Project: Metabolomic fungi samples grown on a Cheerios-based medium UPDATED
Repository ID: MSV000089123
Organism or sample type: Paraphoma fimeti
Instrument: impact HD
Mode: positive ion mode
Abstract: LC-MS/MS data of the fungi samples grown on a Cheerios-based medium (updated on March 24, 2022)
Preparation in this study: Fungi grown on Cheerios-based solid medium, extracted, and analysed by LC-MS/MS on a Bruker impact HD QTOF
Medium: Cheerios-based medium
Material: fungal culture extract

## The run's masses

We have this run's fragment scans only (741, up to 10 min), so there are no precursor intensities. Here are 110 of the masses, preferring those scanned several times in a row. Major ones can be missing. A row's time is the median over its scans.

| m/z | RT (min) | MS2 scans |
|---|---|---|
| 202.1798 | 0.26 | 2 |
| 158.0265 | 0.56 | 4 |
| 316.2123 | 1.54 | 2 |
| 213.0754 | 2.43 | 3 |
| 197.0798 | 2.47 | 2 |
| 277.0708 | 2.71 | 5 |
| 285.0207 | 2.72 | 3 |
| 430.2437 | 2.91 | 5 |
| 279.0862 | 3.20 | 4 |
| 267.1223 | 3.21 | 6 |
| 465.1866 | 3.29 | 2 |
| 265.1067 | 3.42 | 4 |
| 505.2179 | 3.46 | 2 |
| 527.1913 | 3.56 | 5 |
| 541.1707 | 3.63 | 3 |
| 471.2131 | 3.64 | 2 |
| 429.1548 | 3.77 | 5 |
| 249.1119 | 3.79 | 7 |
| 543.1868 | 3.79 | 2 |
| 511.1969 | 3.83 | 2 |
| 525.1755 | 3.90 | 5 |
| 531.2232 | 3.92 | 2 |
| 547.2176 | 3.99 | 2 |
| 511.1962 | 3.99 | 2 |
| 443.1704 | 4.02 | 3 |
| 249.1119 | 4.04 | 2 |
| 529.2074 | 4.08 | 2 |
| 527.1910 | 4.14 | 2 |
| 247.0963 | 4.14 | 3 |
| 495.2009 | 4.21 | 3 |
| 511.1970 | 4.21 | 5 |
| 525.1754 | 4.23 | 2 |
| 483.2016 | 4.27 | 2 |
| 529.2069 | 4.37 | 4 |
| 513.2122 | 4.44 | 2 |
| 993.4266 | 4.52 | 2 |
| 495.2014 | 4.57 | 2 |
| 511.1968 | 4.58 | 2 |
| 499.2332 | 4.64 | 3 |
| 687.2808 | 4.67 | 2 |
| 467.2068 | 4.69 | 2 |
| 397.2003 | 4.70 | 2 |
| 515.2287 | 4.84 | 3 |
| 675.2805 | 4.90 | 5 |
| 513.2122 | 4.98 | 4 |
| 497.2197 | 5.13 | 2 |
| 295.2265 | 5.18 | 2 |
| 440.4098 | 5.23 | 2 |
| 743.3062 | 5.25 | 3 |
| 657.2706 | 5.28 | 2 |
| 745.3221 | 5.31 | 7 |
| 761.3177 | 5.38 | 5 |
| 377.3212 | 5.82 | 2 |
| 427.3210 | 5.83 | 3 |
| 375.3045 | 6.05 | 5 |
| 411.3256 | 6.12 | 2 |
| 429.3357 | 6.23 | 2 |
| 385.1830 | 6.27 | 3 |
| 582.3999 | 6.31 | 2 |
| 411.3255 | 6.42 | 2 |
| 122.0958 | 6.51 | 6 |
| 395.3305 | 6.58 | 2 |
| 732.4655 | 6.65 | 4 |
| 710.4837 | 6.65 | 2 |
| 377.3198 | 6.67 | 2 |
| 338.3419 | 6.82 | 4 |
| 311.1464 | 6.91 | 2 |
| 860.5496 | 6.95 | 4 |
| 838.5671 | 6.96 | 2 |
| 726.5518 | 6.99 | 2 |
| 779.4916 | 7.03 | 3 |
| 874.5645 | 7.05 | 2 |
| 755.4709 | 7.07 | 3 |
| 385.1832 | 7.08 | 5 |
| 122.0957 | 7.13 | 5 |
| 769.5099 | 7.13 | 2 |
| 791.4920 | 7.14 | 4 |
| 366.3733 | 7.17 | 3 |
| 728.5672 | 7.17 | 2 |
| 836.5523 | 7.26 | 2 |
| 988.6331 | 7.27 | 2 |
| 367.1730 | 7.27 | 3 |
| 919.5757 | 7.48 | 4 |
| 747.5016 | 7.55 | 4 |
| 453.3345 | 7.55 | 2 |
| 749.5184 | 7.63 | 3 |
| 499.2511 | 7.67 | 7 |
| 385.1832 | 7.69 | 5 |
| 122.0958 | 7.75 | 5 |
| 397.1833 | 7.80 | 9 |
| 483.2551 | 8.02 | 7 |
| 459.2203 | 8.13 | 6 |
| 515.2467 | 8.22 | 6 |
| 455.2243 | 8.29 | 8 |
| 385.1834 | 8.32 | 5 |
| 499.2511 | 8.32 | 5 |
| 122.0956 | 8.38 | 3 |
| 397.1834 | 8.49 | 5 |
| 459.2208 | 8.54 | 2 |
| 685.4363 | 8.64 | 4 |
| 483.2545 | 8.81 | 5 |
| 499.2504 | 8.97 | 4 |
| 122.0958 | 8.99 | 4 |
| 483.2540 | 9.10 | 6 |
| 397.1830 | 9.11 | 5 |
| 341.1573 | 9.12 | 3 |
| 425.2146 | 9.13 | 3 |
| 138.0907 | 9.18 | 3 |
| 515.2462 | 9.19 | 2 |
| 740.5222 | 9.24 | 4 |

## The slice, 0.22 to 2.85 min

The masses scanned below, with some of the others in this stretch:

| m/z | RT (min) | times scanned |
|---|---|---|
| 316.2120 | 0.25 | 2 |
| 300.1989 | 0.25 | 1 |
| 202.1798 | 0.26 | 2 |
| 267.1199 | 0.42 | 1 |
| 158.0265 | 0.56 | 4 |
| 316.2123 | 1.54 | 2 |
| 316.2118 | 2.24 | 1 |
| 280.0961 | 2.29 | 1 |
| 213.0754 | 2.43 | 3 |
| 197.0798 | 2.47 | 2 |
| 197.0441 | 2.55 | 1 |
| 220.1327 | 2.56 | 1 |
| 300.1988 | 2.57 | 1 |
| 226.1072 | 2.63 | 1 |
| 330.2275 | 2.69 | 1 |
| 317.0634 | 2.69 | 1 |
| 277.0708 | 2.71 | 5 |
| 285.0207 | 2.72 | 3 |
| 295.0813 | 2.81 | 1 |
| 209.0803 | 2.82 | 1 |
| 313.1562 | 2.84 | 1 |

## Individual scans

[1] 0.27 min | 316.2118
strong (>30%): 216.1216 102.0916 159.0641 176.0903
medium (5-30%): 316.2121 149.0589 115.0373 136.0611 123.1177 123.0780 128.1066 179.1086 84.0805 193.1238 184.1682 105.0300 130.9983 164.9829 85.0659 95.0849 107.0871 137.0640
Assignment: Tentatively COC(=O)CCC(=O)OCCN1C(C)(C)CC(O)CC1(C)C or a related isomer (C16H29NO5, [M+H]+).
Ranked candidates for C16H29NO5 [M+H]+:
  36% COC(=O)CCC(=O)OCCN1C(C)(C)CC(O)CC1(C)C
  6% C=C(CC(=O)OC)OOCCN1C(C)(C)CC(O)CC1(C)C
  3% COC(=O)CCC(=O)OCCN1C(C)(C)CCC(O)C1(C)C
  55% other
Fragment ions:
  m/z 84.0805 C5H10N+
  m/z 95.0849 C7H11+
  m/z 102.0916 C5H12NO+
  m/z 128.1066 C7H14NO+
  m/z 136.0611 C4H10NO4+
  m/z 149.0589 C9H9O2+
  m/z 159.0641 C7H11O4+
  m/z 176.0903 C7H14NO4+
  m/z 184.1682 C11H22NO+
  m/z 216.1216 C10H18NO4+
  m/z 316.2121 precursor

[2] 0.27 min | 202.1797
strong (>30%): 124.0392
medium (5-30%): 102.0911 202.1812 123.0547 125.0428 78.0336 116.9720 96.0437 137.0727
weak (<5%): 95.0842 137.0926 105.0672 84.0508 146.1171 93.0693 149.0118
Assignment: Ion formula probably C11H24NO2+. Much of the strong signal is not assigned to this ion.

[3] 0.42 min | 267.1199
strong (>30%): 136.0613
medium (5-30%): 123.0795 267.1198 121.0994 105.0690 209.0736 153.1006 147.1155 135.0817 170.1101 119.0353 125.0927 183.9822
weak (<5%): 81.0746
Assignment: Likely formula C10H14N6O3 ([M+H]+, ion C10H15N6O3+).
Ranked candidates for C10H14N6O3 [M+H]+:
  9% 2-(aminomethyl)-5-(6-aminopurin-9-yl)oxolane-3,4-diol, NCC1OC(n2cnc3c(N)ncnc32)C(O)C1O
  6% 2'-Amino-2'-deoxyadenosine, Nc1ncnc2c1ncn2C1OC(CO)C(O)C1N
  85% other
Fragment ions:
  m/z 119.0353 C5H3N4+
  m/z 136.0613 C5H6N5+
  m/z 267.1198 precursor

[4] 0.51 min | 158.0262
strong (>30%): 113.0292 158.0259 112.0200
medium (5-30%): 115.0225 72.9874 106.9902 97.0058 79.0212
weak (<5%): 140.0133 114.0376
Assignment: Likely Cc1ncsc1CC(=O)O (C6H7NO2S, [M+H]+).
Ranked candidates for C6H7NO2S [M+H]+:
  73% Cc1ncsc1CC(=O)O
  27% other
Fragment ions:
  m/z 112.0200 C5H6NS+ loss of CH2O2
  m/z 114.0376 C5H8NS+ loss of CO2
  m/z 158.0259 precursor

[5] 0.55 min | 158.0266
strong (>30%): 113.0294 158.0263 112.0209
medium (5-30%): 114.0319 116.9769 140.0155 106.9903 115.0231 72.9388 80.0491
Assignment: Likely Cc1ncsc1CC(=O)O (C6H7NO2S, [M+H]+).
Ranked candidates for C6H7NO2S [M+H]+:
  74% Cc1ncsc1CC(=O)O
  26% other
Fragment ions:
  m/z 80.0491 C5H6N+ loss of CH2O2S
  m/z 112.0209 C5H6NS+ loss of CH2O2
  m/z 140.0155 C6H6NOS+ loss of H2O
  m/z 158.0263 precursor

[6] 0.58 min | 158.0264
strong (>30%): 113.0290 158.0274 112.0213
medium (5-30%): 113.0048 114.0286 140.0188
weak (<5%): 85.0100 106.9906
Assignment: Likely Cc1ncsc1CC(=O)O (C6H7NO2S, [M+H]+).
Ranked candidates for C6H7NO2S [M+H]+:
  74% Cc1ncsc1CC(=O)O
  26% other
Fragment ions:
  m/z 112.0213 C5H6NS+ loss of CH2O2
  m/z 113.0048 C5H5OS+ loss of CH3NO
  m/z 158.0274 precursor

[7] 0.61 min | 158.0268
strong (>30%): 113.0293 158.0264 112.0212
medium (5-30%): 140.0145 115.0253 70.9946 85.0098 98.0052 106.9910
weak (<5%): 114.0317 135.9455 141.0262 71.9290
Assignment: Likely Cc1ncsc1CC(=O)O (C6H7NO2S, [M+H]+).
Ranked candidates for C6H7NO2S [M+H]+:
  74% Cc1ncsc1CC(=O)O
  26% other
Fragment ions:
  m/z 70.9946 C3H3S+ loss of C3H5NO2
  m/z 85.0098 C4H5S+ loss of C2H3NO2
  m/z 98.0052 C4H4NS+ from *c1scnc1C
  m/z 112.0212 C5H6NS+ loss of CH2O2
  m/z 158.0264 precursor

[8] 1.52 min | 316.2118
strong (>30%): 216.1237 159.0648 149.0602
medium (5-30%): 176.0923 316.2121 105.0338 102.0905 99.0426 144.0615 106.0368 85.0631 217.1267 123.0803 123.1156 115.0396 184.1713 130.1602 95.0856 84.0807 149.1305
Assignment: Tentatively COC(=O)CCC(=O)OCCN1C(C)(C)CC(O)CC1(C)C or a related isomer (C16H29NO5, [M+H]+).
Ranked candidates for C16H29NO5 [M+H]+:
  41% COC(=O)CCC(=O)OCCN1C(C)(C)CC(O)CC1(C)C
  7% C=C(CC(=O)OC)OOCCN1C(C)(C)CC(O)CC1(C)C
  5% COC(=O)CCC(=O)OCCN1C(C)(C)CCC(O)C1(C)C
  47% other
Fragment ions:
  m/z 84.0807 C5H10N+
  m/z 95.0856 C7H11+
  m/z 99.0426 C5H7O2+
  m/z 102.0905 C5H12NO+
  m/z 105.0338 C7H5O+
  m/z 115.0396 C5H7O3+
  m/z 123.1156 C9H15+
  m/z 149.0602 C9H9O2+
  m/z 159.0648 C7H11O4+
  m/z 176.0923 C7H14NO4+
  m/z 216.1237 C10H18NO4+
  m/z 316.2121 precursor

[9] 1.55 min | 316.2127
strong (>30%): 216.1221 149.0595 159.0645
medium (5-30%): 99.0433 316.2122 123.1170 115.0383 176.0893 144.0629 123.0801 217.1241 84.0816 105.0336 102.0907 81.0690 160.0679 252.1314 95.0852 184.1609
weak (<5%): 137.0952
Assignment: Tentatively COC(=O)CCC(=O)OCCN1C(C)(C)CC(O)CC1(C)C or a related isomer (C16H29NO5, [M+H]+).
Ranked candidates for C16H29NO5 [M+H]+:
  41% COC(=O)CCC(=O)OCCN1C(C)(C)CC(O)CC1(C)C
  7% C=C(CC(=O)OC)OOCCN1C(C)(C)CC(O)CC1(C)C
  5% COC(=O)CCC(=O)OCCN1C(C)(C)CCC(O)C1(C)C
  47% other
Fragment ions:
  m/z 81.0690 C6H9+
  m/z 84.0816 C5H10N+
  m/z 95.0852 C7H11+
  m/z 99.0433 C5H7O2+
  m/z 102.0907 C5H12NO+
  m/z 105.0336 C7H5O+
  m/z 115.0383 C5H7O3+
  m/z 123.1170 C9H15+
  m/z 137.0952 C9H13O+
  m/z 149.0595 C9H9O2+
  m/z 159.0645 C7H11O4+
  m/z 216.1221 C10H18NO4+
  m/z 316.2122 precursor

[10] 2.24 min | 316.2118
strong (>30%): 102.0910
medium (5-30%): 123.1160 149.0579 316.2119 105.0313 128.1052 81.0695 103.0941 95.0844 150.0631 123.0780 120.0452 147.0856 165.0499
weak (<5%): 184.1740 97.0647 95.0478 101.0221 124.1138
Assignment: Likely formula C16H29NO5 ([M+H]+, ion C16H30NO5+). A better scan would help confirm this.
Ranked candidates for C16H29NO5 [M+H]+:
  9% COC(=O)CCC(=O)OCCN1C(C)(C)CC(O)CC1(C)C
  3% CC1(C)CC(OC(=O)CCCC(=O)O)CC(C)(C)N1CCO (in silico)
  88% other
Fragment ions:
  m/z 81.0695 C6H9+
  m/z 95.0478 C6H7O+
  m/z 95.0844 C7H11+
  m/z 97.0647 C6H9O+
  m/z 101.0221 C4H5O3+
  m/z 102.0910 C5H12NO+
  m/z 123.1160 C9H15+
  m/z 316.2119 precursor

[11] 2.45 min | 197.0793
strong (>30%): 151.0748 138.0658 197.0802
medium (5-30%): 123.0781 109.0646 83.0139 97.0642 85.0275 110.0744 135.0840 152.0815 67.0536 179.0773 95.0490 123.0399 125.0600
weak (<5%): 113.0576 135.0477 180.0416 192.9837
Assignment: Ion formula probably C10H13O4+. A better scan would help confirm this.
Fragment ions:
  m/z 67.0536 C5H7+
  m/z 85.0275 C4H5O2+
  m/z 95.0490 C6H7O+
  m/z 97.0642 C6H9O+
  m/z 109.0646 C7H9O+ loss of C3H4O3
  m/z 125.0600 C7H9O2+ loss of C3H4O2
  m/z 151.0748 C9H11O2+ loss of CH2O2
  m/z 197.0802 precursor

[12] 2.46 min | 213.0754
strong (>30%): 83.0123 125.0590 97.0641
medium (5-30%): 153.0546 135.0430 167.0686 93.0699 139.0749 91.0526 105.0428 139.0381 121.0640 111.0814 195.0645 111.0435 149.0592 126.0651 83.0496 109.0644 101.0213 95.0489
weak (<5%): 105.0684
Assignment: Likely formula C10H12O5 ([M+H]+, ion C10H13O5+).
Fragment ions:
  m/z 83.0123 C4H3O2+
  m/z 83.0496 C5H7O+
  m/z 93.0699 C7H9+
  m/z 95.0489 C6H7O+
  m/z 97.0641 C6H9O+
  m/z 105.0684 C8H9+
  m/z 109.0644 C7H9O+
  m/z 111.0435 C6H7O2+
  m/z 121.0640 C8H9O+ loss of C2H4O4
  m/z 125.0590 C7H9O2+ loss of C3H4O3
  m/z 135.0430 C8H7O2+ loss of C2H6O3
  m/z 139.0381 C7H7O3+ loss of C3H6O2
  m/z 139.0749 C8H11O2+ loss of C2H2O3
  m/z 149.0592 C9H9O2+ loss of CH2O2 + H2O
  m/z 153.0546 C8H9O3+ loss of C2H4O2
  m/z 167.0686 C9H11O3+ loss of CH2O2
  m/z 195.0645 C10H11O4+ loss of H2O

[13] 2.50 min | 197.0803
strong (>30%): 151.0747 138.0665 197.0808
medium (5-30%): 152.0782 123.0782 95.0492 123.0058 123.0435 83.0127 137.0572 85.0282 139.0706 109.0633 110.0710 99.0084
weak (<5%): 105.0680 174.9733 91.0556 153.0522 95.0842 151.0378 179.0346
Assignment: Likely formula C10H12O4 ([M+H]+, ion C10H13O4+).
Ranked candidates for C10H12O4 [M+H]+:
  28% 3-(5,6-dimethyl-4-oxopyran-2-yl)propanoic acid, Cc1oc(CCC(=O)O)cc(=O)c1C
  3% Cc1cc(=O)c(C)c(CCC(=O)O)o1 (in silico)
  69% other
Fragment ions:
  m/z 83.0127 C4H3O2+
  m/z 85.0282 C4H5O2+
  m/z 95.0492 C6H7O+
  m/z 99.0084 C4H3O3+ loss of C6H10O
  m/z 109.0633 C7H9O+ loss of C3H4O3
  m/z 138.0665 C8H10O2+•
  m/z 151.0747 C9H11O2+ loss of CH2O2
  m/z 197.0808 precursor

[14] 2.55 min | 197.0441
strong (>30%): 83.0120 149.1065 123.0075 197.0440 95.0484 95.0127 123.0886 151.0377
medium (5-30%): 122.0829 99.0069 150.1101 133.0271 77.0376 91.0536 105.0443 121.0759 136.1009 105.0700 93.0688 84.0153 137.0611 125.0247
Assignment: Likely formula C9H8O5 ([M+H]+, ion C9H9O5+).
Ranked candidates for C9H8O5 [M+H]+:
  11% Cc1c(O)cc(C=CC(=O)O)oc1=O (in silico)
  89% other
Fragment ions:
  m/z 77.0376 C6H5+
  m/z 83.0120 C4H3O2+
  m/z 91.0536 C7H7+
  m/z 95.0127 C5H3O2+
  m/z 95.0484 C6H7O+
  m/z 99.0069 C4H3O3+ loss of C5H6O2
  m/z 133.0271 C8H5O2+ loss of CH2O2 + H2O
  m/z 151.0377 C8H7O3+ loss of CH2O2
  m/z 197.0440 precursor

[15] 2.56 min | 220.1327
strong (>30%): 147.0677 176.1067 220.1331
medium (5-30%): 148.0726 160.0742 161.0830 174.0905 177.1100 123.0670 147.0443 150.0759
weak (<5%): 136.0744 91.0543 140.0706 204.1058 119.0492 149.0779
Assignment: Candidate ion formulas, none certain: C13H18NO2+ 0.86. If right, neutral C13H17NO2, [M+H]+. Assuming C13H18NO2+: fragments: 176.1067 C11H14NO+, 174.0905 C11H12NO+, 160.0742 C10H10NO+, 147.0443 C9H7O2+.

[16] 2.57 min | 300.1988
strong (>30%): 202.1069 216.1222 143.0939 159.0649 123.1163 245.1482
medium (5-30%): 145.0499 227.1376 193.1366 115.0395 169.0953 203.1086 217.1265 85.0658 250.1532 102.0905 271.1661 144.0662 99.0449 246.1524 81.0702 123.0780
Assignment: Fragments with one fitting formula: 123.1163 C9H15+, 99.0449 C5H7O2+, 81.0702 C6H9+.

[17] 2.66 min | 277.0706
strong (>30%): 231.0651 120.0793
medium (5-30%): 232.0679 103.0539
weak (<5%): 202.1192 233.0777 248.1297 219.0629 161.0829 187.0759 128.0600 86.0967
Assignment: Losses from the precursor: CH2O2 to 231.0651. Fragments with one fitting formula: 103.0539 C8H7+.

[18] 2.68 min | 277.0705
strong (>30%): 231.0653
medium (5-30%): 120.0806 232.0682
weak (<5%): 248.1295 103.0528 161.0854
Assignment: Losses from the precursor: CH2O2 to 231.0653.

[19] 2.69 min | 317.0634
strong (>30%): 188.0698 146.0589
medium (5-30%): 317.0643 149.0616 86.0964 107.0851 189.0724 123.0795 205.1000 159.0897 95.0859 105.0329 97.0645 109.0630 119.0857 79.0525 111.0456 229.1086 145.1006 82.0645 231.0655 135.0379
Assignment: Fragments with one fitting formula: 119.0857 C9H11+, 107.0851 C8H11+, 95.0859 C7H11+, 86.0964 C5H12N+, 82.0645 C5H8N+. Commonly read as 86.0964 (leucine or isoleucine immonium), though other structures fit.

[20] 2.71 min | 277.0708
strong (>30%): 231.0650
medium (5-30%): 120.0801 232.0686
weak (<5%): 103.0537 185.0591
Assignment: Losses from the precursor: CH2O2 to 231.0650. Fragments with one fitting formula: 120.0801 C8H10N+. Commonly read as 120.0801 (phenylalanine immonium), though other structures fit.

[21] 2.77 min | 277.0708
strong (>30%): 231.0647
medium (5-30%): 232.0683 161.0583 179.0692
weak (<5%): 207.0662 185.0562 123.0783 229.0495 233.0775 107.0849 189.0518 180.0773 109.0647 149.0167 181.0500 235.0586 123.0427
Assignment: Likely formula C14H12O6 ([M+H]+, ion C14H13O6+).
Fragment ions:
  m/z 161.0583 C10H9O2+
  m/z 179.0692 C10H11O3+ loss of C4H2O3
  m/z 229.0495 C13H9O4+ loss of CH4O2
  m/z 231.0647 C13H11O4+ loss of CH2O2

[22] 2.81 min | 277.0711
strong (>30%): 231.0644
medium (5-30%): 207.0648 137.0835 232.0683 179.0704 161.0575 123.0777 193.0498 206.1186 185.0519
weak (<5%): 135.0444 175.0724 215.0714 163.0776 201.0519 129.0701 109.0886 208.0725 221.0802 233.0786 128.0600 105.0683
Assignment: Ion formula probably C14H13O6+.
Fragment ions:
  m/z 135.0444 C8H7O2+
  m/z 179.0704 C10H11O3+ loss of C4H2O3
  m/z 193.0498 C10H9O4+ loss of C4H4O2
  m/z 207.0648 C11H11O4+ loss of C3H2O2
  m/z 231.0644 C13H11O4+ loss of CH2O2

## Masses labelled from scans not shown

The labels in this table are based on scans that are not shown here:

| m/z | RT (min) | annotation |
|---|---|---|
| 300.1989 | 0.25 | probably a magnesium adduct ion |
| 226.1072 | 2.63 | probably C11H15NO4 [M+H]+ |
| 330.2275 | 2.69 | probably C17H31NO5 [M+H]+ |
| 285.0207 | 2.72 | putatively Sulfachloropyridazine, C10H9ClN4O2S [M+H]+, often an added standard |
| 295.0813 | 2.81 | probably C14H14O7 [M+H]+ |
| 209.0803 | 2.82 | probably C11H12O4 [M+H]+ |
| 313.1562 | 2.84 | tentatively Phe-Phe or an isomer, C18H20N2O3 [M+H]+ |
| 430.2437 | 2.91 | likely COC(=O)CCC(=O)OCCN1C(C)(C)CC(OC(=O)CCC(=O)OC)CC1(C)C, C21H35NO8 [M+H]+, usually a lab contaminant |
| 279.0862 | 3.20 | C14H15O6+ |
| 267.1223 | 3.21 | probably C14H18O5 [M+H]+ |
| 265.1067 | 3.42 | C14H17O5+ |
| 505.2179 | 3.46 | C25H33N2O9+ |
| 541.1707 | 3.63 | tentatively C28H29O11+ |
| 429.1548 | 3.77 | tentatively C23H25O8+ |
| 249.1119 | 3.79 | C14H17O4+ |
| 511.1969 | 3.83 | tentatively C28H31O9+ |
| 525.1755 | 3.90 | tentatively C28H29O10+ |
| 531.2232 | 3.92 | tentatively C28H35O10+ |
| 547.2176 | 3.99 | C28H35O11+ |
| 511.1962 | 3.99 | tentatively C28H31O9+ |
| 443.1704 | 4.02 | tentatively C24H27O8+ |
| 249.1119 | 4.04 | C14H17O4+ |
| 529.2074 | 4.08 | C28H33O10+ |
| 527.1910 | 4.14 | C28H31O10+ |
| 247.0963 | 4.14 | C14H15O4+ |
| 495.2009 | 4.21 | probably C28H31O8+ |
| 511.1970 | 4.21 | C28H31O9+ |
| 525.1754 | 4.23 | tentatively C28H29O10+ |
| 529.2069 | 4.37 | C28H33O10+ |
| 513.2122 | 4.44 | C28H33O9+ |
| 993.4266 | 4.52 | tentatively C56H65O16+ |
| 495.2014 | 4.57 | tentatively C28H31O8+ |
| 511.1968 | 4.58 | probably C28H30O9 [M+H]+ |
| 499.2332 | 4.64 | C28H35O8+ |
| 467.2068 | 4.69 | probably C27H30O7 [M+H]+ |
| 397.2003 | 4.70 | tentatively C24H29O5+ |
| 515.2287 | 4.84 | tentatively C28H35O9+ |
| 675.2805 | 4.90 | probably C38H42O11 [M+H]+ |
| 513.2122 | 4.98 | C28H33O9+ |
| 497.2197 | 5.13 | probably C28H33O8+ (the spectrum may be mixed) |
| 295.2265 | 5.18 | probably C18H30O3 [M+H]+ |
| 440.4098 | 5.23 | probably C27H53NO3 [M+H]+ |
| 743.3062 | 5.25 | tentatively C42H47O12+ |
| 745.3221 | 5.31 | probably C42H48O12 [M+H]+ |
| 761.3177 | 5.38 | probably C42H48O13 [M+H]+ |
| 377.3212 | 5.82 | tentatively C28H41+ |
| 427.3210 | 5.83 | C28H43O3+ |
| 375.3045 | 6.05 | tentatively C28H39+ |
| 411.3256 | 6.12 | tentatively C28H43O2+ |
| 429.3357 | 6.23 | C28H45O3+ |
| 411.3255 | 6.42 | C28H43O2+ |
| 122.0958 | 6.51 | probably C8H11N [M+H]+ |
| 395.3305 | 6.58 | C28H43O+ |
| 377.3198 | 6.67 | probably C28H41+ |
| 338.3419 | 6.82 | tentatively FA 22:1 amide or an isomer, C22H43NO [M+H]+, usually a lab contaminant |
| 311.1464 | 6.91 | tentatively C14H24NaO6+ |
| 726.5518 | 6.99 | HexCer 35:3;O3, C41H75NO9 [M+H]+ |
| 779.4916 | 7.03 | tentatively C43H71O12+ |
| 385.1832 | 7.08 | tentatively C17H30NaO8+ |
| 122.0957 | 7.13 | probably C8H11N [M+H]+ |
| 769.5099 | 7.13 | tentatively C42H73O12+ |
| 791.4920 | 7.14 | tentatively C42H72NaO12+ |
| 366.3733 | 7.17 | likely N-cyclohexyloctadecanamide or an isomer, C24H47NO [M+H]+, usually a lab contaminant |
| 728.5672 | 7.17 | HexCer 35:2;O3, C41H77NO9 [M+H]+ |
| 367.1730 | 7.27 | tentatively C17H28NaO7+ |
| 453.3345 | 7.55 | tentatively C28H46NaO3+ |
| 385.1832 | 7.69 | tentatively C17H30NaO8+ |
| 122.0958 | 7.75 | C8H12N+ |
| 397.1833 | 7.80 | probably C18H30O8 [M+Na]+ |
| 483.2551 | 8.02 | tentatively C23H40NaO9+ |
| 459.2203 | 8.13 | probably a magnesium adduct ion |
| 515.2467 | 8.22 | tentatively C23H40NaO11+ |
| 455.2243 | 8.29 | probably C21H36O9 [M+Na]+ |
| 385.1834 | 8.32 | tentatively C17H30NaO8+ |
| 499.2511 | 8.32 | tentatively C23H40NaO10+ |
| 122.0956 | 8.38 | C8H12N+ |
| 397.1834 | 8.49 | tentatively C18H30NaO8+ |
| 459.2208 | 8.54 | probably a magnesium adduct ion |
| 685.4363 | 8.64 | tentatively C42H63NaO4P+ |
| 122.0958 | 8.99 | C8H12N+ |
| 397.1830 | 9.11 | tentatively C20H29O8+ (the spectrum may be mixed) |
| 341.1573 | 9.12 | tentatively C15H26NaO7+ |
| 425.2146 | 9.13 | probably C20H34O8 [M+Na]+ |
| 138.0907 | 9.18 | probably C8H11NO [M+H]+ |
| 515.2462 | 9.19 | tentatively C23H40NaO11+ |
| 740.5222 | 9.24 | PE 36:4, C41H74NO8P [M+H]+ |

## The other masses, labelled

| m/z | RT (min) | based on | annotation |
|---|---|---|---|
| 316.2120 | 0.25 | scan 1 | tentatively COC(=O)CCC(=O)OCCN1C(C)(C)CC(O)CC1(C)C or an isomer, C16H29NO5 [M+H]+, usually a lab contaminant |
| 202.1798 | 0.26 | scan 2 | tentatively C11H24NO2+ (the spectrum may be mixed) |
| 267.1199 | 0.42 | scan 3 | probably C10H14N6O3 [M+H]+ |
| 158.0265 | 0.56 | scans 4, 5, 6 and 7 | likely Cc1ncsc1CC(=O)O, C6H7NO2S [M+H]+ |
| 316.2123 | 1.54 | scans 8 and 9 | tentatively COC(=O)CCC(=O)OCCN1C(C)(C)CC(O)CC1(C)C or an isomer, C16H29NO5 [M+H]+, usually a lab contaminant |
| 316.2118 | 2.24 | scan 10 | probably C16H29NO5 [M+H]+ |
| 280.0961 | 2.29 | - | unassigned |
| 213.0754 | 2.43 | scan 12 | probably C10H12O5 [M+H]+ |
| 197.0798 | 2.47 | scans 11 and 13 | probably C10H12O4 [M+H]+ |
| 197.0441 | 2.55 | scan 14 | probably C9H8O5 [M+H]+ |
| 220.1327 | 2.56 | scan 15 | unassigned |
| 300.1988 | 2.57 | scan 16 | unassigned |
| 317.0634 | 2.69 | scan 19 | unassigned |
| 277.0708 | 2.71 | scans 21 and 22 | probably C14H12O6 [M+H]+ |
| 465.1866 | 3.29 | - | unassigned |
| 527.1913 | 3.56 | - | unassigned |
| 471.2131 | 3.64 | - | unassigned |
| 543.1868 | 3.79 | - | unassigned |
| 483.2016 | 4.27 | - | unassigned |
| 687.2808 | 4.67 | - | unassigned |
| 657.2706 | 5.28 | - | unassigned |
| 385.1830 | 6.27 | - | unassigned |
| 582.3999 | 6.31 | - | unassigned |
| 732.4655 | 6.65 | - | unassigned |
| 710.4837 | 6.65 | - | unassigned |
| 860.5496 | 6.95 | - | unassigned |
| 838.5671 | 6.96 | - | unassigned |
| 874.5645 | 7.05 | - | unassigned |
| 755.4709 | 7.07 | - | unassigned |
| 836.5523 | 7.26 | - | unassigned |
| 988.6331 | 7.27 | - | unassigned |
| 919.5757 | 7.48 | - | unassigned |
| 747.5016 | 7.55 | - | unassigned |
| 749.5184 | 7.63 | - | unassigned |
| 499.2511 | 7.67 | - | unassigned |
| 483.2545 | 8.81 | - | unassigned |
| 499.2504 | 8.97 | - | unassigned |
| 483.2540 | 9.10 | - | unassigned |